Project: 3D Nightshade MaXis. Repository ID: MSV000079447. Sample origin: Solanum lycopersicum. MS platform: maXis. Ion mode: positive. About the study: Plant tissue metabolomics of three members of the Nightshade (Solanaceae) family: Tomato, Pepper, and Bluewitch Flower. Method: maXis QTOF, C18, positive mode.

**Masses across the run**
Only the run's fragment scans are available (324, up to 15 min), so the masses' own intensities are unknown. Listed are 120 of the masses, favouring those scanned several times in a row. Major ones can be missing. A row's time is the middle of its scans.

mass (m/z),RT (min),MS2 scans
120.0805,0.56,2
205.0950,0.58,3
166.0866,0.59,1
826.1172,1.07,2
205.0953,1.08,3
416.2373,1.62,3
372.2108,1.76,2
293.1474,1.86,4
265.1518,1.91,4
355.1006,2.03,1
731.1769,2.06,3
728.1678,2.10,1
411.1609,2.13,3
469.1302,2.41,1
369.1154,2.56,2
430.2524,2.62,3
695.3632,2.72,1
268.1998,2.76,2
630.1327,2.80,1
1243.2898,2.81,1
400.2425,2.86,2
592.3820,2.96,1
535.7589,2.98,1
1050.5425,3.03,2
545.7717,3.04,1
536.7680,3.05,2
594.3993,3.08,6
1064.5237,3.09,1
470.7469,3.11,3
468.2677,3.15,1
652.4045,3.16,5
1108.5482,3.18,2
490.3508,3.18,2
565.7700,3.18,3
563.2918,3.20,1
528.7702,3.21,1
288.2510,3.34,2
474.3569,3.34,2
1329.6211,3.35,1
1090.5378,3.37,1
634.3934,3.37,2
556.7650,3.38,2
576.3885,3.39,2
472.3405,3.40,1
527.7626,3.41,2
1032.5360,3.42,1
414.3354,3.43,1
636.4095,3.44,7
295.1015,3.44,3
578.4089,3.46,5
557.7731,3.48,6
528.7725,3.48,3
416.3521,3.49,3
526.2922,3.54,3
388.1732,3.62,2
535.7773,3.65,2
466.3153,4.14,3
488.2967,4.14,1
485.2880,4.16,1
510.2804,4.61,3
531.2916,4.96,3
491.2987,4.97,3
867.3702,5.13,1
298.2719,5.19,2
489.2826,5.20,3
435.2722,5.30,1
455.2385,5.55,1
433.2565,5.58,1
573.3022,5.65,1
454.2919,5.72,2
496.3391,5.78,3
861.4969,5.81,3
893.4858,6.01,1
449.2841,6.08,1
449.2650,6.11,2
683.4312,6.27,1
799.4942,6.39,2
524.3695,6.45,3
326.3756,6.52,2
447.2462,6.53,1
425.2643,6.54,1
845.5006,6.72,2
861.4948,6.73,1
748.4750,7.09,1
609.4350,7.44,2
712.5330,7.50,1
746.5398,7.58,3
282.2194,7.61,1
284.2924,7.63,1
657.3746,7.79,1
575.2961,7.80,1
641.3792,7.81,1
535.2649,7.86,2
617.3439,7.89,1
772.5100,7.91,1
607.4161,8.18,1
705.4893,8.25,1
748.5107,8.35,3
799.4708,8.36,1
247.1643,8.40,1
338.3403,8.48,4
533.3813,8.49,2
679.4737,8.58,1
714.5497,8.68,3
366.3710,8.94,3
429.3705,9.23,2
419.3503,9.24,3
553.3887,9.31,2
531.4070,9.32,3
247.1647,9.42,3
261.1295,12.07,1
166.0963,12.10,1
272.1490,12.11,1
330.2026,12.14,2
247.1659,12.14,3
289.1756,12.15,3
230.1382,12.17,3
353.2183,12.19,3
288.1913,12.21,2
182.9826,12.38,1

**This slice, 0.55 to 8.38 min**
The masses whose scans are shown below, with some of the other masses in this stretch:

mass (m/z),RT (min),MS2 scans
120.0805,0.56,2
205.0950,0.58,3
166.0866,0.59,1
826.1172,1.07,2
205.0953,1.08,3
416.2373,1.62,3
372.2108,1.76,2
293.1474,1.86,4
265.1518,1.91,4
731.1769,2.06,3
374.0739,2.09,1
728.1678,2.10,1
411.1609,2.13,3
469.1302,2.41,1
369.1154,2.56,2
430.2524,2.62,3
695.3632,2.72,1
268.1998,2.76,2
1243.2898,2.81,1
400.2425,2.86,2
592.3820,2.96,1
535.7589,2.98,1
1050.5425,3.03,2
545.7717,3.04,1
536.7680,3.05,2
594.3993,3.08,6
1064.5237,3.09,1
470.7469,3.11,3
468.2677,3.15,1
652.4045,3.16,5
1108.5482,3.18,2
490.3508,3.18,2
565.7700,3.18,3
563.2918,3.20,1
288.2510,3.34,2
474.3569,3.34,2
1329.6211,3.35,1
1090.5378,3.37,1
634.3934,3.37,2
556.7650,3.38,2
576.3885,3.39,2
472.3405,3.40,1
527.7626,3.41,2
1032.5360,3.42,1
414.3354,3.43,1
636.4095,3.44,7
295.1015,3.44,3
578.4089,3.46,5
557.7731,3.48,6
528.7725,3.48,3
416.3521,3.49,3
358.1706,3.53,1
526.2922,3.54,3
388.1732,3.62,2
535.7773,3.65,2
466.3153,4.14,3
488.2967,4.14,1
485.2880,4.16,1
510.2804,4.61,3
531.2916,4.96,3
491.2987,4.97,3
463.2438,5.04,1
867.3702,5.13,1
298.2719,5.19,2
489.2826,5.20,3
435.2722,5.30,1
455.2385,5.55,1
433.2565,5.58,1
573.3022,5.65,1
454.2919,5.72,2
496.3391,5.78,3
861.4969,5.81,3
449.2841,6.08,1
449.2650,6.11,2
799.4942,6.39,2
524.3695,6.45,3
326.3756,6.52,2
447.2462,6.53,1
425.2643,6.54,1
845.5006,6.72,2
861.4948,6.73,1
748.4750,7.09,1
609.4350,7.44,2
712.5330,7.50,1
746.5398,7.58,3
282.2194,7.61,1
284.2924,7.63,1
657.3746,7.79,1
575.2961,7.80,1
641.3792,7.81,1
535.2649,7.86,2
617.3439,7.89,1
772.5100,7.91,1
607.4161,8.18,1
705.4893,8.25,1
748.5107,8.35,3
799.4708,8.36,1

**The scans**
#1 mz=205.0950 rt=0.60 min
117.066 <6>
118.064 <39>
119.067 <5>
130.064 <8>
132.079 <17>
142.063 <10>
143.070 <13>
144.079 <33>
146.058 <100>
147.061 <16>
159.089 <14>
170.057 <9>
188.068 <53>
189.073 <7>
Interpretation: Likely Tryptophan, NC(Cc1c[nH]c2ccccc12)C(=O)O (C11H12N2O2, [M+H]+). Likely class: Indoles and derivatives.
Structure candidates for C11H12N2O2 [M+H]+, most likely first: Tryptophan, NC(Cc1c[nH]c2ccccc12)C(=O)O, p=0.82; none of these, p=0.18
Assigned peaks: m/z 117.066 C4H9N2O2+; m/z 118.064 C8H8N+ (*c1c[nH]c2ccccc12); m/z 130.064 C9H8N+ indolylmethyl (quinolinium); m/z 132.079 C9H10N+ (*Cc1c[nH]c2ccccc12); m/z 142.063 C10H8N+; m/z 144.079 C10H10N+; m/z 146.058 C9H8NO+; m/z 159.089 C10H11N2+ tryptophan immonium; m/z 170.057 C11H8NO+; m/z 188.068 C11H10NO2+

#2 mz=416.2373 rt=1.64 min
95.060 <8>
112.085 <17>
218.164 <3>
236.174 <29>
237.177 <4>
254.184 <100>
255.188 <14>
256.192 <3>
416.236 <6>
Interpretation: C19H34N3O7+; most likely C19H33N3O7 as [M+H]+. No structure assigned.
Assigned peaks: m/z 95.060 C5H7N2+; m/z 112.085 C5H10N3+; m/z 236.174 C13H22N3O+; m/z 254.184 C13H24N3O2+; m/z 416.236 C19H34N3O7+ precursor

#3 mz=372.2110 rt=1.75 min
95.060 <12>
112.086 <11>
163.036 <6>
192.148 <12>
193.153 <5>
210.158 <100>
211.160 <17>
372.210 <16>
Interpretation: C17H30N3O6+; most likely C17H29N3O6 as [M+H]+. No structure assigned.
Structure candidates for C17H29N3O6 [M+H]+, most likely first: CCCCCC(=O)NCCc1cncn1C1OC(CO)C(O)C(O)C1O (in silico), p=0.13; none of these, p=0.87
Assigned peaks: m/z 95.060 C5H7N2+; m/z 112.086 C5H10N3+; m/z 192.148 C11H18N3+; m/z 210.158 C11H20N3O+; m/z 372.210 C17H30N3O6+ precursor

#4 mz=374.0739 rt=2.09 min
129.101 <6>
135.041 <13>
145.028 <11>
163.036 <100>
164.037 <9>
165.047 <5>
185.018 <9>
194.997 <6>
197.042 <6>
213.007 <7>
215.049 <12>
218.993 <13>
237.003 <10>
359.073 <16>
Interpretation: Tentative formulas, best first: C13H17N3O8P+, score 0.16.

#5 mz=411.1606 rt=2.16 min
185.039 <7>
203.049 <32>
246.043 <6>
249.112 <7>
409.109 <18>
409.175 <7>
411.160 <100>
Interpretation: C18H28NaO9+; most likely C18H28O9 as [M+Na]+. No structure assigned. This scan alone may not settle the call.
Assigned peaks: m/z 185.039 C6H10NaO5+; m/z 249.112 C14H17O4+; m/z 411.160 C18H28NaO9+ precursor

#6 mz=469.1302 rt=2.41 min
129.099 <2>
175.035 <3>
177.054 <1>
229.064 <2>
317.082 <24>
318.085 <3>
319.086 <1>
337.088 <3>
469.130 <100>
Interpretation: Likely Gaultherin, COC(=O)c1ccccc1OC1OC(COC2OCC(O)C(O)C2O)C(O)C(O)C1O or a close isomer (C19H26O12, [M+Na]+). Likely class: Organooxygen compounds.
Structure candidates for C19H26O12 [M+Na]+, most likely first: Gaultherin, COC(=O)c1ccccc1OC1OC(COC2OCC(O)C(O)C2O)C(O)C(O)C1O, p=0.40; none of these, p=0.60
Assigned peaks: m/z 175.035 C8H8NaO3+; m/z 177.054 C10H9O3+; m/z 469.130 C19H26NaO12+ precursor

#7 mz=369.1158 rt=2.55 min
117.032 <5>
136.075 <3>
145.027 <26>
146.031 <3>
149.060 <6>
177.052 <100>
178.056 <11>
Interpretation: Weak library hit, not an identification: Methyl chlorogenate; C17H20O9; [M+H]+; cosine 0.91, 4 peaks.

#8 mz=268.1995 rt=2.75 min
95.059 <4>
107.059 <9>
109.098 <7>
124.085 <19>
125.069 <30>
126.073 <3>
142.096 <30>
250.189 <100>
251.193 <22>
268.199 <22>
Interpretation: Tentatively CCCCCCCC(=O)NC(CO)Cc1cnc[nH]1 (C14H25N3O2, [M+H]+).
Structure candidates for C14H25N3O2 [M+H]+, most likely first: CCCCCCCC(=O)NC(CO)Cc1cnc[nH]1, p=0.62; none of these, p=0.38
Assigned peaks: m/z 95.059 C5H7N2+; m/z 107.059 C6H7N2+; m/z 124.085 C6H10N3+; m/z 125.069 C6H9N2O+; m/z 142.096 C6H12N3O+; m/z 250.189 C14H24N3O+; m/z 268.199 C14H26N3O2+ precursor

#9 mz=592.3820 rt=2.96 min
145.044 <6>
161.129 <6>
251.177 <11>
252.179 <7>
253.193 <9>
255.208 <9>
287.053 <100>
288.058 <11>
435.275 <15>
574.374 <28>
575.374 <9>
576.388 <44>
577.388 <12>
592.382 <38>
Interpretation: Ion formula probably C33H54NO8+. Likely class: Steroids and steroid derivatives.
Assigned peaks: m/z 251.177 C19H23+; m/z 252.179 C11H26NO5+; m/z 253.193 C19H25+; m/z 255.208 C19H27+; m/z 287.053 C15H11O6+; m/z 574.374 C33H52NO7+; m/z 592.382 C33H54NO8+ precursor

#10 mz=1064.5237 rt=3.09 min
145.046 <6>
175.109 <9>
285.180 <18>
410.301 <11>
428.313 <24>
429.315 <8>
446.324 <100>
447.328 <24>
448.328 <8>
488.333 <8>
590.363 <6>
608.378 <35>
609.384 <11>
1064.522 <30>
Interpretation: C50H82NO23+; most likely C50H81NO23 as [M+H]+. No structure assigned. Likely class: Steroids and steroid derivatives.
Assigned peaks: m/z 175.109 C12H15O+; m/z 285.180 C19H25O2+; m/z 410.301 C27H40NO2+; m/z 428.313 C27H42NO3+; m/z 446.324 C27H44NO4+; m/z 488.333 C29H46NO5+; m/z 608.378 C33H54NO9+; m/z 1064.522 C50H82NO23+ precursor

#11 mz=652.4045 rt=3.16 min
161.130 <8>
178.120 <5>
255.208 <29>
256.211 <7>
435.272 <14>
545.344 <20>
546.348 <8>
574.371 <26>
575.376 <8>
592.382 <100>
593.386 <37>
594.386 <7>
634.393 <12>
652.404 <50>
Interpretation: C35H58NO10+; most likely C35H57NO10 as [M+H]+. No structure assigned.
Structure candidates for C35H57NO10 [M+H]+, most likely first: CC(=O)OC1CC(CO)CNC12OC1CC3C4CCC5CC(OC6OC(CO)C(O)C(O)C6O)CCC5(C)C4CCC3(C)C1C2C (in silico), p=0.21; none of these, p=0.79
Assigned peaks: m/z 161.130 C12H17+; m/z 178.120 C11H16NO+; m/z 255.208 C19H27+; m/z 435.272 C25H39O6+; m/z 545.344 C32H49O7+; m/z 574.371 C33H52NO7+; m/z 592.382 C33H54NO8+; m/z 634.393 C35H56NO9+; m/z 652.404 C35H58NO10+ precursor

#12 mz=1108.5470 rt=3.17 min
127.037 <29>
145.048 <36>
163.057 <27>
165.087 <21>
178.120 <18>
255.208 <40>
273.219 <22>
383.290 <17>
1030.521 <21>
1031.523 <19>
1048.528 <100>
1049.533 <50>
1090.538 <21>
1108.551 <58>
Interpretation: Mass differences fit H2O to 1090.538.

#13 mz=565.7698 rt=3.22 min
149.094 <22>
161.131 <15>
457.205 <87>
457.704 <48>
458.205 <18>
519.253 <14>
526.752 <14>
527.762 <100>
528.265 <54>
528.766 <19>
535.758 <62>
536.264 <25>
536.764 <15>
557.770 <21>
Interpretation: Mass differences fit CH2O to 535.758.

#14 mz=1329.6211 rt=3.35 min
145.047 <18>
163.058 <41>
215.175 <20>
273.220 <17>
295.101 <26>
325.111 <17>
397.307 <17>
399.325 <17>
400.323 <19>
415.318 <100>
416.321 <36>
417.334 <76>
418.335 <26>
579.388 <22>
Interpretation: Ion formula probably C61H101O31+.
Assigned peaks: m/z 145.047 C6H9O4+; m/z 163.058 C6H11O5+; m/z 215.175 C16H23+; m/z 273.220 C19H29O+; m/z 295.101 C11H19O9+; m/z 325.111 C12H21O10+; m/z 397.307 C27H41O2+; m/z 399.325 C27H43O2+; m/z 415.318 C27H43O3+; m/z 417.334 C27H45O3+

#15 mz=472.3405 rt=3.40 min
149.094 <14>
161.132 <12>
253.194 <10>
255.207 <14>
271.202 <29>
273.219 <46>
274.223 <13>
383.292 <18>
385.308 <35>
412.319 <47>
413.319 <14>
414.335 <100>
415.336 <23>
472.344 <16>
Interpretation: The ion is C29H46NO4+. Likely class: Steroids and steroid derivatives. This scan alone may not settle the call.
Assigned peaks: m/z 149.094 C10H13O+; m/z 161.132 C12H17+; m/z 253.194 C19H25+; m/z 255.207 C19H27+; m/z 271.202 C19H27O+; m/z 273.219 C19H29O+; m/z 383.292 C26H39O2+; m/z 385.308 C26H41O2+; m/z 412.319 C27H42NO2+; m/z 414.335 C27H44NO2+

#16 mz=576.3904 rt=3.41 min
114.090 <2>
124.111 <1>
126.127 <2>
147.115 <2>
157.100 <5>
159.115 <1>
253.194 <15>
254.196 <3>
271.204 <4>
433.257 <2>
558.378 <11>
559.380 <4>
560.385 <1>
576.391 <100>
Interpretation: Mass differences fit H2O to 558.378. Tentative formulas, best first: C33H54NO7+, score 0.86. Under C33H54NO7+: fragment formulas: 558.378 C33H52NO6+, 433.257 C25H37O6+, 271.204 C19H27O+, 253.194 C19H25+, 159.115 C12H15+, 157.100 C12H13+, 147.115 C11H15+, 126.127 C8H16N+, 124.111 C8H14N+, 114.090 C6H12NO+.

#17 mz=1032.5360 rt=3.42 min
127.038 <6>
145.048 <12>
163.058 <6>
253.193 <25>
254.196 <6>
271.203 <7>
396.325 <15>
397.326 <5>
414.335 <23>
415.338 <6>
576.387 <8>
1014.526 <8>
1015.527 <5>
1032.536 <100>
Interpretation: Likely Dehydrotomatine, CC1CCC2(NC1)OC1CC3C4CC=C5CC(OC6OC(CO)C(OC7OC(CO)C(O)C(OC8OCC(O)C(O)C8O)C7OC7OC(CO)C(O)C(O)C7O)C(O)C6O)CCC5(C)C4CCC3(C)C1C2C or a close isomer (C50H81NO21, [M+H]+). Likely class: Steroids and steroid derivatives.
Structure candidates for C50H81NO21 [M+H]+, most likely first: Dehydrotomatine, CC1CCC2(NC1)OC1CC3C4CC=C5CC(OC6OC(CO)C(OC7OC(CO)C(O)C(OC8OCC(O)C(O)C8O)C7OC7OC(CO)C(O)C(O)C7O)C(O)C6O)CCC5(C)C4CCC3(C)C1C2C, p=0.44; none of these, p=0.56
Assigned peaks: m/z 127.038 C6H7O3+; m/z 145.048 C6H9O4+; m/z 163.058 C6H11O5+; m/z 253.193 C19H25+; m/z 271.203 C19H27O+; m/z 396.325 C27H42NO+; m/z 414.335 C27H44NO2+; m/z 576.387 C33H54NO7+; m/z 1014.526 C50H80NO20+; m/z 1032.536 C50H82NO21+ precursor

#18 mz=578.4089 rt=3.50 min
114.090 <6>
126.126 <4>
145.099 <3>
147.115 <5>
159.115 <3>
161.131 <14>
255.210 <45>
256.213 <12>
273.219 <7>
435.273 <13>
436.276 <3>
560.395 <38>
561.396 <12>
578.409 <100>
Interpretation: Mass differences fit H2O to 560.395. Small ions: 161.131 C12H17+, 126.126 C8H16N+.

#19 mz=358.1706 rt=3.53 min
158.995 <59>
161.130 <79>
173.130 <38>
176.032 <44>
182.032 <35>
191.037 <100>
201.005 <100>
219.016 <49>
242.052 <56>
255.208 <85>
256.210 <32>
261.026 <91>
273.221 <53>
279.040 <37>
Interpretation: Not annotated.

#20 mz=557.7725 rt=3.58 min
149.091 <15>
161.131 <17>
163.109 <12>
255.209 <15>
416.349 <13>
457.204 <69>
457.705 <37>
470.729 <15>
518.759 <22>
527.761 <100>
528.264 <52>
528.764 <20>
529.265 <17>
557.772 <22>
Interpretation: Mass differences fit CH2O to 527.761.

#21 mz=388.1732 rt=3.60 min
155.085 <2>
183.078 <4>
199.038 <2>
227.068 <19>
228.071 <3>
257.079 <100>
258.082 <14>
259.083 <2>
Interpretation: C21H26NO6+; most likely C21H22O6 as [M+NH4]+. No structure assigned.
Assigned peaks: m/z 227.068 C14H11O3+; m/z 257.079 C15H13O4+

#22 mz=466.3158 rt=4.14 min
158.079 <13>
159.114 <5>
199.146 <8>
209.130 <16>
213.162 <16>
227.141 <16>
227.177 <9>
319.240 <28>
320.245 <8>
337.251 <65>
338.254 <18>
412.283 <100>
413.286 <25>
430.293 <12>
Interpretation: Putatively glycocholic acid (C26H43NO6, [M+H]+): CC(CCC(=O)NCC(=O)O)C1CCC2C3C(O)CC4CC(O)CCC4(C)C3CC(O)C12C. (Lipids and lipid-like molecules > Steroids and steroid derivatives).
Assigned peaks: m/z 158.079 C7H12NO3+ (*C(C)CCC(=O)NCC(=O)O); m/z 159.114 C12H15+; m/z 199.146 C15H19+; m/z 209.130 C16H17+; m/z 213.162 C16H21+; m/z 227.141 C16H19O+; m/z 227.177 C17H23+; m/z 319.240 C24H31+; m/z 337.251 C24H33O+; m/z 412.283 C26H38NO3+; m/z 430.293 C26H40NO4+

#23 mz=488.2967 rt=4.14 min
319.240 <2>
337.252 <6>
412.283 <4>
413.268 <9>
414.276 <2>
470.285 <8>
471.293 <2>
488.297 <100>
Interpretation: Elutes with scan 22, and the two masses fit one molecule, C26H43NO6, as [M+H]+ there and [M+Na]+ here. Tentatively glycocholic acid, CC(CCC(=O)NCC(=O)O)C1CCC2C3C(O)CC4CC(O)CCC4(C)C3CC(O)C12C (C26H43NO6, [M+Na]+). Likely class: Steroids and steroid derivatives.
Structure candidates for C26H43NO6 [M+Na]+, most likely first: glycocholic acid, CC(CCC(=O)NCC(=O)O)C1CCC2C3C(O)CC4CC(O)CCC4(C)C3CC(O)C12C, p=0.57; CC(CCC(=O)NCC(=O)O)C1CCC2C3CC(O)C4CC(O)CCC4(C)C3CC(O)C12C, p=0.04; none of these, p=0.39
Assigned peaks: m/z 319.240 C24H31+; m/z 412.283 C26H38NO3+; m/z 413.268 C26H37O4+; m/z 470.285 C26H41NNaO5+; m/z 488.297 C26H43NNaO6+ precursor

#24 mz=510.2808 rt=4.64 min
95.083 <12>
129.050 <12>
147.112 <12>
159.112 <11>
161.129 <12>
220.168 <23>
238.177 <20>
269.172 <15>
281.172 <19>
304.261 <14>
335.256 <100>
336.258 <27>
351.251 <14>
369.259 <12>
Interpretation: Mass differences fit C2H8NO4P to 369.259. Tentative formulas, best first: C28H41NNaO6+, score 0.08.

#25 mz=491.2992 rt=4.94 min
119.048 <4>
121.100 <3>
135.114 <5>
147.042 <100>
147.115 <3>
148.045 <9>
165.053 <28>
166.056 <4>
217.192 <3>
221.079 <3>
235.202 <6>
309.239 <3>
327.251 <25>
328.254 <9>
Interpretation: C28H43O7+; most likely C28H42O7 as [M+H]+. No structure assigned.
Assigned peaks: m/z 135.114 C10H15+; m/z 147.042 C9H7O2+; m/z 165.053 C9H9O3+; m/z 235.202 C16H27O+; m/z 327.251 C19H35O4+

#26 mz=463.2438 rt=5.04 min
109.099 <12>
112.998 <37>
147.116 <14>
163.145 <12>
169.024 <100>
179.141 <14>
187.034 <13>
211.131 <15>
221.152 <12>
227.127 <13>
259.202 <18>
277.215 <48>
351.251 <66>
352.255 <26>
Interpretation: Small ions: 147.116 C11H15+.

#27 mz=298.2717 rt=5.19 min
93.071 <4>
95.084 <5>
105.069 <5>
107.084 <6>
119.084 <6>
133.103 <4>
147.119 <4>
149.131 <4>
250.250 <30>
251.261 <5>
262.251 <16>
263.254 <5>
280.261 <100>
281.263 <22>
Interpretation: Tentatively the lipid SPB 18:2;O2 (C18H35NO2, [M+H]+).
Assigned peaks: m/z 93.071 C7H9+; m/z 95.084 C7H11+; m/z 105.069 C8H9+; m/z 107.084 C8H11+; m/z 119.084 C9H11+; m/z 149.131 C11H17+; m/z 250.250 C17H32N+; m/z 262.251 C18H32N+; m/z 280.261 C18H34NO+

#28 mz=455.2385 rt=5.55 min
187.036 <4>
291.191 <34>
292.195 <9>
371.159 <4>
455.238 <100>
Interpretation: C25H36NaO6+; most likely C25H36O6 as [M+Na]+. No structure assigned.

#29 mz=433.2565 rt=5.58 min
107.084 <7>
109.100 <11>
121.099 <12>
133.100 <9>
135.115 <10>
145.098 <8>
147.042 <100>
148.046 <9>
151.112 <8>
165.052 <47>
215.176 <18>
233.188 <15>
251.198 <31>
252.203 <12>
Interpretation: Appears at about the same time as scan 28, and the two masses fit one molecule, C25H36O6, as [M+Na]+ there and [M+H]+ here. That would make the ion C25H37O6+.
Assigned peaks: m/z 107.084 C8H11+; m/z 109.100 C8H13+; m/z 121.099 C9H13+; m/z 133.100 C10H13+; m/z 135.115 C10H15+; m/z 147.042 C9H7O2+; m/z 151.112 C10H15O+; m/z 165.052 C9H9O3+; m/z 215.176 C16H23+; m/z 233.188 C16H25O+; m/z 251.198 C16H27O2+

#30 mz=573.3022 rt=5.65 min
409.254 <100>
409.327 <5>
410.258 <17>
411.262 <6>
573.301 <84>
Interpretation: Probably LPI 16:0, C25H49O12P, as [M+H]+. This scan alone may not settle the call.
Assigned peaks: m/z 409.254 C23H37O6+; m/z 573.301 C25H50O12P+ precursor

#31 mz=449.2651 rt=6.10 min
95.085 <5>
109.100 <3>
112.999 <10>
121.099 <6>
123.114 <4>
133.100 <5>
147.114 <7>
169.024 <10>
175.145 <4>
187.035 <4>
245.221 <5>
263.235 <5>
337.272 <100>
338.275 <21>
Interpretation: [M+H]+ of C22H41O7P; a weak lead is CCCCCC=CCC=CCCCCCCCC(=O)OCC(O)COP(=O)(O)OC or something close to it. Likely class: Glycerophospholipids.
Assigned peaks: m/z 95.085 C7H11+; m/z 112.999 CH6O4P+; m/z 121.099 C9H13+; m/z 123.114 C9H15+; m/z 133.100 C10H13+; m/z 147.114 C11H15+; m/z 169.024 C4H10O5P+; m/z 175.145 C13H19+; m/z 263.235 C18H31O+; m/z 337.272 C21H37O3+

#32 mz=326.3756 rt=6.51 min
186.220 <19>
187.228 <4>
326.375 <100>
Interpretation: Didecyl-dimethylammonium, CCCCCCCCCC[N+](C)(C)CCCCCCCCCC or a close isomer (C22H48N, [M]+). Likely class: Organonitrogen compounds.
Assigned peaks: m/z 186.220 C12H28N+; m/z 326.375 C22H48N+ precursor

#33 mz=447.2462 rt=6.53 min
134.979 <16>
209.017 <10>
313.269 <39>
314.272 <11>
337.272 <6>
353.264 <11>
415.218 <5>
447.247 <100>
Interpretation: [M+Na]+ of C20H41O7P; a weak lead is CCCCCCCCCCCCCCCC(=O)OCC(O)COP(=O)(O)OC or something close to it. Likely class: Glycerophospholipids.
Assigned peaks: m/z 134.979 CH5NaO4P+; m/z 313.269 C19H37O3+; m/z 353.264 C19H38NaO4+; m/z 415.218 C19H37NaO6P+; m/z 447.247 C20H41NaO7P+ precursor

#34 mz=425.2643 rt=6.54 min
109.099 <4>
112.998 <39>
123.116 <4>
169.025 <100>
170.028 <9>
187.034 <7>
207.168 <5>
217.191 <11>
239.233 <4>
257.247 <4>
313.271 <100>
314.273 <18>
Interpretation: Appears at about the same time as scan 33, and together they fit one molecule, C20H41O7P, as [M+Na]+ there and [M+H]+ here. [M+H]+ of C20H41O7P; a weak lead is CCCCCCCCCCCCCCCC(=O)OCC(O)COP(=O)(O)OC or something close to it. Likely class: Glycerophospholipids.
Assigned peaks: m/z 109.099 C8H13+; m/z 112.998 CH6O4P+; m/z 169.025 C4H10O5P+; m/z 187.034 C4H12O6P+; m/z 217.191 C16H25+; m/z 313.271 C19H37O3+

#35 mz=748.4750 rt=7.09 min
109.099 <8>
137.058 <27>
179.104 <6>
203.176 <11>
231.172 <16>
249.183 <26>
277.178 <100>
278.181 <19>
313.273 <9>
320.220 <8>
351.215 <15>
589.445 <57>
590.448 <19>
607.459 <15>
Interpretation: Ion formula probably C38H71NO11P+.
Assigned peaks: m/z 109.099 C8H13+; m/z 137.058 C8H9O2+; m/z 179.104 C11H15O2+; m/z 203.176 C15H23+; m/z 231.172 C16H23O+; m/z 249.183 C16H25O2+; m/z 277.178 C17H25O3+; m/z 320.220 C19H30NO3+; m/z 351.215 C20H31O5+; m/z 589.445 C36H61O6+

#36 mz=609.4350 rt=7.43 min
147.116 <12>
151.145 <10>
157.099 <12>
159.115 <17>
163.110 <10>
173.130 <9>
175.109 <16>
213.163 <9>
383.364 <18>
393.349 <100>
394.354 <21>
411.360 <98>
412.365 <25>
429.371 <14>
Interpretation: C35H61O8+; most likely C35H60O8 as [M+H]+. No structure assigned. Likely class: Steroids and steroid derivatives.
Assigned peaks: m/z 147.116 C11H15+; m/z 151.145 C11H19+; m/z 157.099 C12H13+; m/z 159.115 C12H15+; m/z 163.110 C11H15O+; m/z 173.130 C13H17+; m/z 175.109 C12H15O+; m/z 213.163 C16H21+; m/z 383.364 C28H47+; m/z 411.360 C29H47O+; m/z 429.371 C29H49O2+

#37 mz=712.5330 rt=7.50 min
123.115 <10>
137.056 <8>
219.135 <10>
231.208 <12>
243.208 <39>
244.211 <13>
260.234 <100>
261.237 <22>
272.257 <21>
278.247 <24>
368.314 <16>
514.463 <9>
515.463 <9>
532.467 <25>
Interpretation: Tentatively the lipid HexCer 34:3;O3 (C40H73NO9, [M+H]+).
Assigned peaks: m/z 123.115 C9H15+; m/z 219.135 C14H19O2+; m/z 231.208 C17H27+; m/z 243.208 C18H27+; m/z 260.234 C18H30N+; m/z 272.257 C16H34NO2+; m/z 278.247 C18H32NO+; m/z 368.314 C22H42NO3+; m/z 515.463 C31H63O5+; m/z 532.467 C34H62NO3+

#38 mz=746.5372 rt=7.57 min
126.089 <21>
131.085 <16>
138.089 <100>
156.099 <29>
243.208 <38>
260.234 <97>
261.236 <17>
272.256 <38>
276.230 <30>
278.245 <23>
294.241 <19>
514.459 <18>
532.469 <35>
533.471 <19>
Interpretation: Small ions: 131.085 C10H11+. Tentative formulas, best first: C40H76NO11+, score 0.22.

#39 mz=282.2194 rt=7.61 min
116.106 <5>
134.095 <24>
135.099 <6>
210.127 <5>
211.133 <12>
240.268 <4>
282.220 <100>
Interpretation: Tentatively N-phenyl-4-(2,4,4-trimethylpentan-2-yl)aniline, CC(C)(C)CC(C)(C)c1ccc(Nc2ccccc2)cc1 (C20H27N, [M+H]+). Likely class: Benzene and substituted derivatives.
Structure candidates for C20H27N [M+H]+, most likely first: N-phenyl-4-(2,4,4-trimethylpentan-2-yl)aniline, CC(C)(C)CC(C)(C)c1ccc(Nc2ccccc2)cc1, p=0.56; DBDPA, CC(C)(C)c1ccc(Nc2ccc(C(C)(C)C)cc2)cc1, p=0.10; 4-(2-methylheptan-2-yl)-N-phenylaniline, CCCCCC(C)(C)c1ccc(Nc2ccccc2)cc1, p=0.06; none of these, p=0.28
Assigned peaks: m/z 134.095 C9H12N+; m/z 210.127 C15H16N+; m/z 282.220 C20H28N+ precursor

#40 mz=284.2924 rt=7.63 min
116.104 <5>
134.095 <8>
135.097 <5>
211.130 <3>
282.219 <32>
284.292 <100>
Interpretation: Ion formula probably C18H38NO+.

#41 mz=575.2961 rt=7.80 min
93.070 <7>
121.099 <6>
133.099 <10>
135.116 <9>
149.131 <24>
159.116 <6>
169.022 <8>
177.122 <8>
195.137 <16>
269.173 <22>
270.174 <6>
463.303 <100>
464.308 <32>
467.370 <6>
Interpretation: Small ions: 169.022 C6H5N2O4+, 135.116 C10H15+, 93.070 C7H9+.

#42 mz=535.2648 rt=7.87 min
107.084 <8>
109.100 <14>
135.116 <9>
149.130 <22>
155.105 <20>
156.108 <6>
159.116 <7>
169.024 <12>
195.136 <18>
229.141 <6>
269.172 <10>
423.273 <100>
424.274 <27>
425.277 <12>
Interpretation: Small ions: 159.116 C12H15+, 135.116 C10H15+. Tentative formulas, best first: C30H40NaO7+, score 0.10.

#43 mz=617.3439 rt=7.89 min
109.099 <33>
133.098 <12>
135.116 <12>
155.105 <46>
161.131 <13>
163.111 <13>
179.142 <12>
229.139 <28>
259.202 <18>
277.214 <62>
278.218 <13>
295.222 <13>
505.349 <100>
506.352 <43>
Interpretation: Small ions: 161.131 C12H17+, 135.116 C10H15+. Tentative formulas, best first: C36H50NaO7+, score 0.09.

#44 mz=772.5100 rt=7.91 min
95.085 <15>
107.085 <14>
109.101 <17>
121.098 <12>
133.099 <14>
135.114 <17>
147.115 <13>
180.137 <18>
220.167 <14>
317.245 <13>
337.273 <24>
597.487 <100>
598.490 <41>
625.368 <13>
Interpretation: Probably PS 35:3, C41H74NO10P, as [M+H]+.
Assigned peaks: m/z 95.085 C7H11+; m/z 107.085 C8H11+; m/z 109.101 C8H13+; m/z 121.098 C9H13+; m/z 133.099 C10H13+; m/z 135.114 C10H15+; m/z 147.115 C11H15+; m/z 180.137 C11H18NO+; m/z 220.167 C14H22NO+; m/z 317.245 C21H33O2+; m/z 597.487 C39H65O4+

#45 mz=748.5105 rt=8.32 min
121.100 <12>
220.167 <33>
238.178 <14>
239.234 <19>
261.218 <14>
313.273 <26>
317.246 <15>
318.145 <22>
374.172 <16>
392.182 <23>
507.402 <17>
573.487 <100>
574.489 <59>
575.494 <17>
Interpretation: C39H75NO10P+; most likely C39H74NO10P as [M+H]+. No structure assigned. Likely class: Glycerophospholipids.
Assigned peaks: m/z 121.100 C9H13+; m/z 220.167 C14H22NO+; m/z 238.178 C14H24NO2+; m/z 239.234 C16H31O+; m/z 261.218 C18H29O+; m/z 313.273 C19H37O3+; m/z 317.246 C21H33O2+; m/z 507.402 C31H55O5+; m/z 573.487 C37H65O4+; m/z 574.489 C33H69NO4P+

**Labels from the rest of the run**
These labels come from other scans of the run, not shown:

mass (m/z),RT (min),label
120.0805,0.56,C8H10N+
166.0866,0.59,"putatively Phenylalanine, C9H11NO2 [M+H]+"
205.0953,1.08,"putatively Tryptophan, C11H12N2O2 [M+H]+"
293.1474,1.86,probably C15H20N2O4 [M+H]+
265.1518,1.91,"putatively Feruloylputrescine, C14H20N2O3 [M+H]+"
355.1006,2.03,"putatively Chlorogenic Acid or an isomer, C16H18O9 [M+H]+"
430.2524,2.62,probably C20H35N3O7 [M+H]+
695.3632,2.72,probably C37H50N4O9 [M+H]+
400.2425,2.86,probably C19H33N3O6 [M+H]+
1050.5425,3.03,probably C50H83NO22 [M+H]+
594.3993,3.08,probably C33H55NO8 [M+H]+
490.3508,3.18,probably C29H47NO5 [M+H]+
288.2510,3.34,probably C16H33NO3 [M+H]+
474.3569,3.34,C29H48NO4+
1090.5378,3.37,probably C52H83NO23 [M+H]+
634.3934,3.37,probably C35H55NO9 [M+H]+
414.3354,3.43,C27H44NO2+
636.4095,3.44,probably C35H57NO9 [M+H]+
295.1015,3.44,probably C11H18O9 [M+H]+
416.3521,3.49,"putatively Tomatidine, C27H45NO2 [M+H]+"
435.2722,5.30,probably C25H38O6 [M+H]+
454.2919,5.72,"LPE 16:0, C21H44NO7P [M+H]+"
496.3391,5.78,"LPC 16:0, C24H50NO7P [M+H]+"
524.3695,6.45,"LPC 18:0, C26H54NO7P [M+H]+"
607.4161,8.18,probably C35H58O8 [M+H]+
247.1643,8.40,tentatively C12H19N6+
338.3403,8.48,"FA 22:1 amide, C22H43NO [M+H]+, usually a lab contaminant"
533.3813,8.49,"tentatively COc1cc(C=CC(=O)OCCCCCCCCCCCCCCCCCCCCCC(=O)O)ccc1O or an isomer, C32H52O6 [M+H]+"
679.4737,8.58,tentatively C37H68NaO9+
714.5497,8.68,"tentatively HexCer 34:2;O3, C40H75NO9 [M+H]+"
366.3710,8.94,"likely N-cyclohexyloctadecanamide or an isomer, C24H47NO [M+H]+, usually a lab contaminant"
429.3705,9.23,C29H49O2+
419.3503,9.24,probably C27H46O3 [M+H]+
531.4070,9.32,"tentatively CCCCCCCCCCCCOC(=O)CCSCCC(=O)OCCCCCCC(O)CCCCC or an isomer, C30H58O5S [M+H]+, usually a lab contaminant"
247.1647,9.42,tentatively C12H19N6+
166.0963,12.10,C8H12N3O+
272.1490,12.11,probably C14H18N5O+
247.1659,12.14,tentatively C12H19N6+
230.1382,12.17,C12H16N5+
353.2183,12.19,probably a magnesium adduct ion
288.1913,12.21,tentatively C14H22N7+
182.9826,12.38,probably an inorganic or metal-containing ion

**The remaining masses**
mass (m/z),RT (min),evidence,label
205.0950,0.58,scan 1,"likely Tryptophan, C11H12N2O2 [M+H]+"
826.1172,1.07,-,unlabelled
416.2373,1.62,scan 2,probably C19H33N3O7 [M+H]+
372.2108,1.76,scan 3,probably C17H29N3O6 [M+H]+
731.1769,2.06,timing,probably [2M+Na]+ of the molecule that gives 355.1006 (putatively Chlorogenic Acid or an isomer)
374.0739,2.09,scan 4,unlabelled
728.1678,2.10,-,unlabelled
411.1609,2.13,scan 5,probably C18H28O9 [M+Na]+
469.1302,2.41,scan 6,"likely Gaultherin or an isomer, C19H26O12 [M+Na]+"
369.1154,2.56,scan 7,unlabelled
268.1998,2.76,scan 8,"tentatively CCCCCCCC(=O)NC(CO)Cc1cnc[nH]1, C14H25N3O2 [M+H]+"
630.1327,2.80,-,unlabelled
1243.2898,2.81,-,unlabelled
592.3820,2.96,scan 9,tentatively C33H54NO8+
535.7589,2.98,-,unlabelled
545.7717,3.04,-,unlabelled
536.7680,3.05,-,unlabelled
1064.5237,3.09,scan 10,probably C50H81NO23 [M+H]+
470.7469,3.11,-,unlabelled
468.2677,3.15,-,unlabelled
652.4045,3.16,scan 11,probably C35H57NO10 [M+H]+
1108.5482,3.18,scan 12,unlabelled
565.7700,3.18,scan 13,unlabelled
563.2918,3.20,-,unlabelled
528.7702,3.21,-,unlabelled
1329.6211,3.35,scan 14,tentatively C61H101O31+
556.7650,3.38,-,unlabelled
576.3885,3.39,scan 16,unlabelled
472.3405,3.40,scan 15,probably C29H46NO4+
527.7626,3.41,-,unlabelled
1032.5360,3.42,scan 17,"likely Dehydrotomatine or an isomer, C50H81NO21 [M+H]+"
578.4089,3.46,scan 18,unlabelled
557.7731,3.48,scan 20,unlabelled
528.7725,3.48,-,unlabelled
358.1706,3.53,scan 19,unlabelled
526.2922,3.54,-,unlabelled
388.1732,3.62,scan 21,probably C21H22O6 [M+NH4]+
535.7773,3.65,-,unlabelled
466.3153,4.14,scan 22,"putatively glycocholic acid, C26H43NO6 [M+H]+"
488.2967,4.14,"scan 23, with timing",probably [M+Na]+ of the molecule that gives 466.3153 (putatively glycocholic acid)
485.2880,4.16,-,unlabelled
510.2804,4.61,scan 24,unlabelled
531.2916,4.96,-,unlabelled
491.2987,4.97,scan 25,probably C28H42O7 [M+H]+
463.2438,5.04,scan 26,unlabelled
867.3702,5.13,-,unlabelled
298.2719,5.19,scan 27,"tentatively SPB 18:2;O2, C18H35NO2 [M+H]+"
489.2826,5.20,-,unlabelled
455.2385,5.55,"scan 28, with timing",probably [M+Na]+ of the molecule that gives 433.2565 (C25H36O6)
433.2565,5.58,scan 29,probably C25H36O6 [M+H]+
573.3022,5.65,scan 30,"likely LPI 16:0, C25H49O12P [M+H]+"
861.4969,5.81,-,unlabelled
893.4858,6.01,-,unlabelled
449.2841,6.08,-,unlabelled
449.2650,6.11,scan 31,"tentatively CCCCCC=CCC=CCCCCCCCC(=O)OCC(O)COP(=O)(O)OC or an isomer, C22H41O7P [M+H]+"
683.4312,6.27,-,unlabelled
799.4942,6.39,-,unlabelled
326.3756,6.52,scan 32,"Didecyl-dimethylammonium or an isomer, C22H48N [M]+, usually a lab contaminant"
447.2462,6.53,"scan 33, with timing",probably [M+Na]+ of the molecule that gives 425.2643 (tentatively CCCCCCCCCCCCCCCC(=O)OCC(O)COP(=O)(O)OC or an isomer)
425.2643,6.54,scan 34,"tentatively CCCCCCCCCCCCCCCC(=O)OCC(O)COP(=O)(O)OC or an isomer, C20H41O7P [M+H]+"
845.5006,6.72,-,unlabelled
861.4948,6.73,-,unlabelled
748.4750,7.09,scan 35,tentatively C38H71NO11P+
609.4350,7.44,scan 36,probably C35H60O8 [M+H]+
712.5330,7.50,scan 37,"tentatively HexCer 34:3;O3, C40H73NO9 [M+H]+"
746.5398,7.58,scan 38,unlabelled
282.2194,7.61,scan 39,"tentatively N-phenyl-4-(2,4,4-trimethylpentan-2-yl)aniline, C20H27N [M+H]+, usually a lab contaminant"
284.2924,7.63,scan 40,tentatively C18H38NO+
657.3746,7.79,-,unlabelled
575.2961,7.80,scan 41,unlabelled
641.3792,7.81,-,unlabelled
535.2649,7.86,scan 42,unlabelled
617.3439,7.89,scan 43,unlabelled
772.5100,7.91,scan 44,"likely PS 35:3, C41H74NO10P [M+H]+"
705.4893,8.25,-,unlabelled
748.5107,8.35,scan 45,probably C39H74NO10P [M+H]+
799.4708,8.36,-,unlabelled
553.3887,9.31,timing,"probably [M+Na]+ of the molecule that gives 531.4070 (tentatively CCCCCCCCCCCCOC(=O)CCSCCC(=O)OCCCCCCC(O)CCCCC or an isomer), usually a lab contaminant"
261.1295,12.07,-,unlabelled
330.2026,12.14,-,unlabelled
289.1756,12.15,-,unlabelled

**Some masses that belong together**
- At 2.03 min, 2 masses probably come from one molecule, putatively Chlorogenic Acid or an isomer (C16H18O9): 355.1006 [M+H]+ and 731.1769 [2M+Na]+.
- At 4.14 min, 2 masses probably come from one molecule, putatively glycocholic acid (C26H43NO6): 466.3153 [M+H]+ and 488.2967 [M+Na]+.
- At 5.58 min, 2 masses probably come from one molecule, C25H36O6: 433.2565 [M+H]+ and 455.2385 [M+Na]+.
- At 6.54 min, 2 masses probably come from one molecule, tentatively CCCCCCCCCCCCCCCC(=O)OCC(O)COP(=O)(O)OC or an isomer (C20H41O7P): 425.2643 [M+H]+ and 447.2462 [M+Na]+.
- At 9.32 min, 2 masses probably come from one molecule, tentatively CCCCCCCCCCCCOC(=O)CCSCCC(=O)OCCCCCCC(O)CCCCC or an isomer (C30H58O5S), usually a lab contaminant: 531.4070 [M+H]+ and 553.3887 [M+Na]+.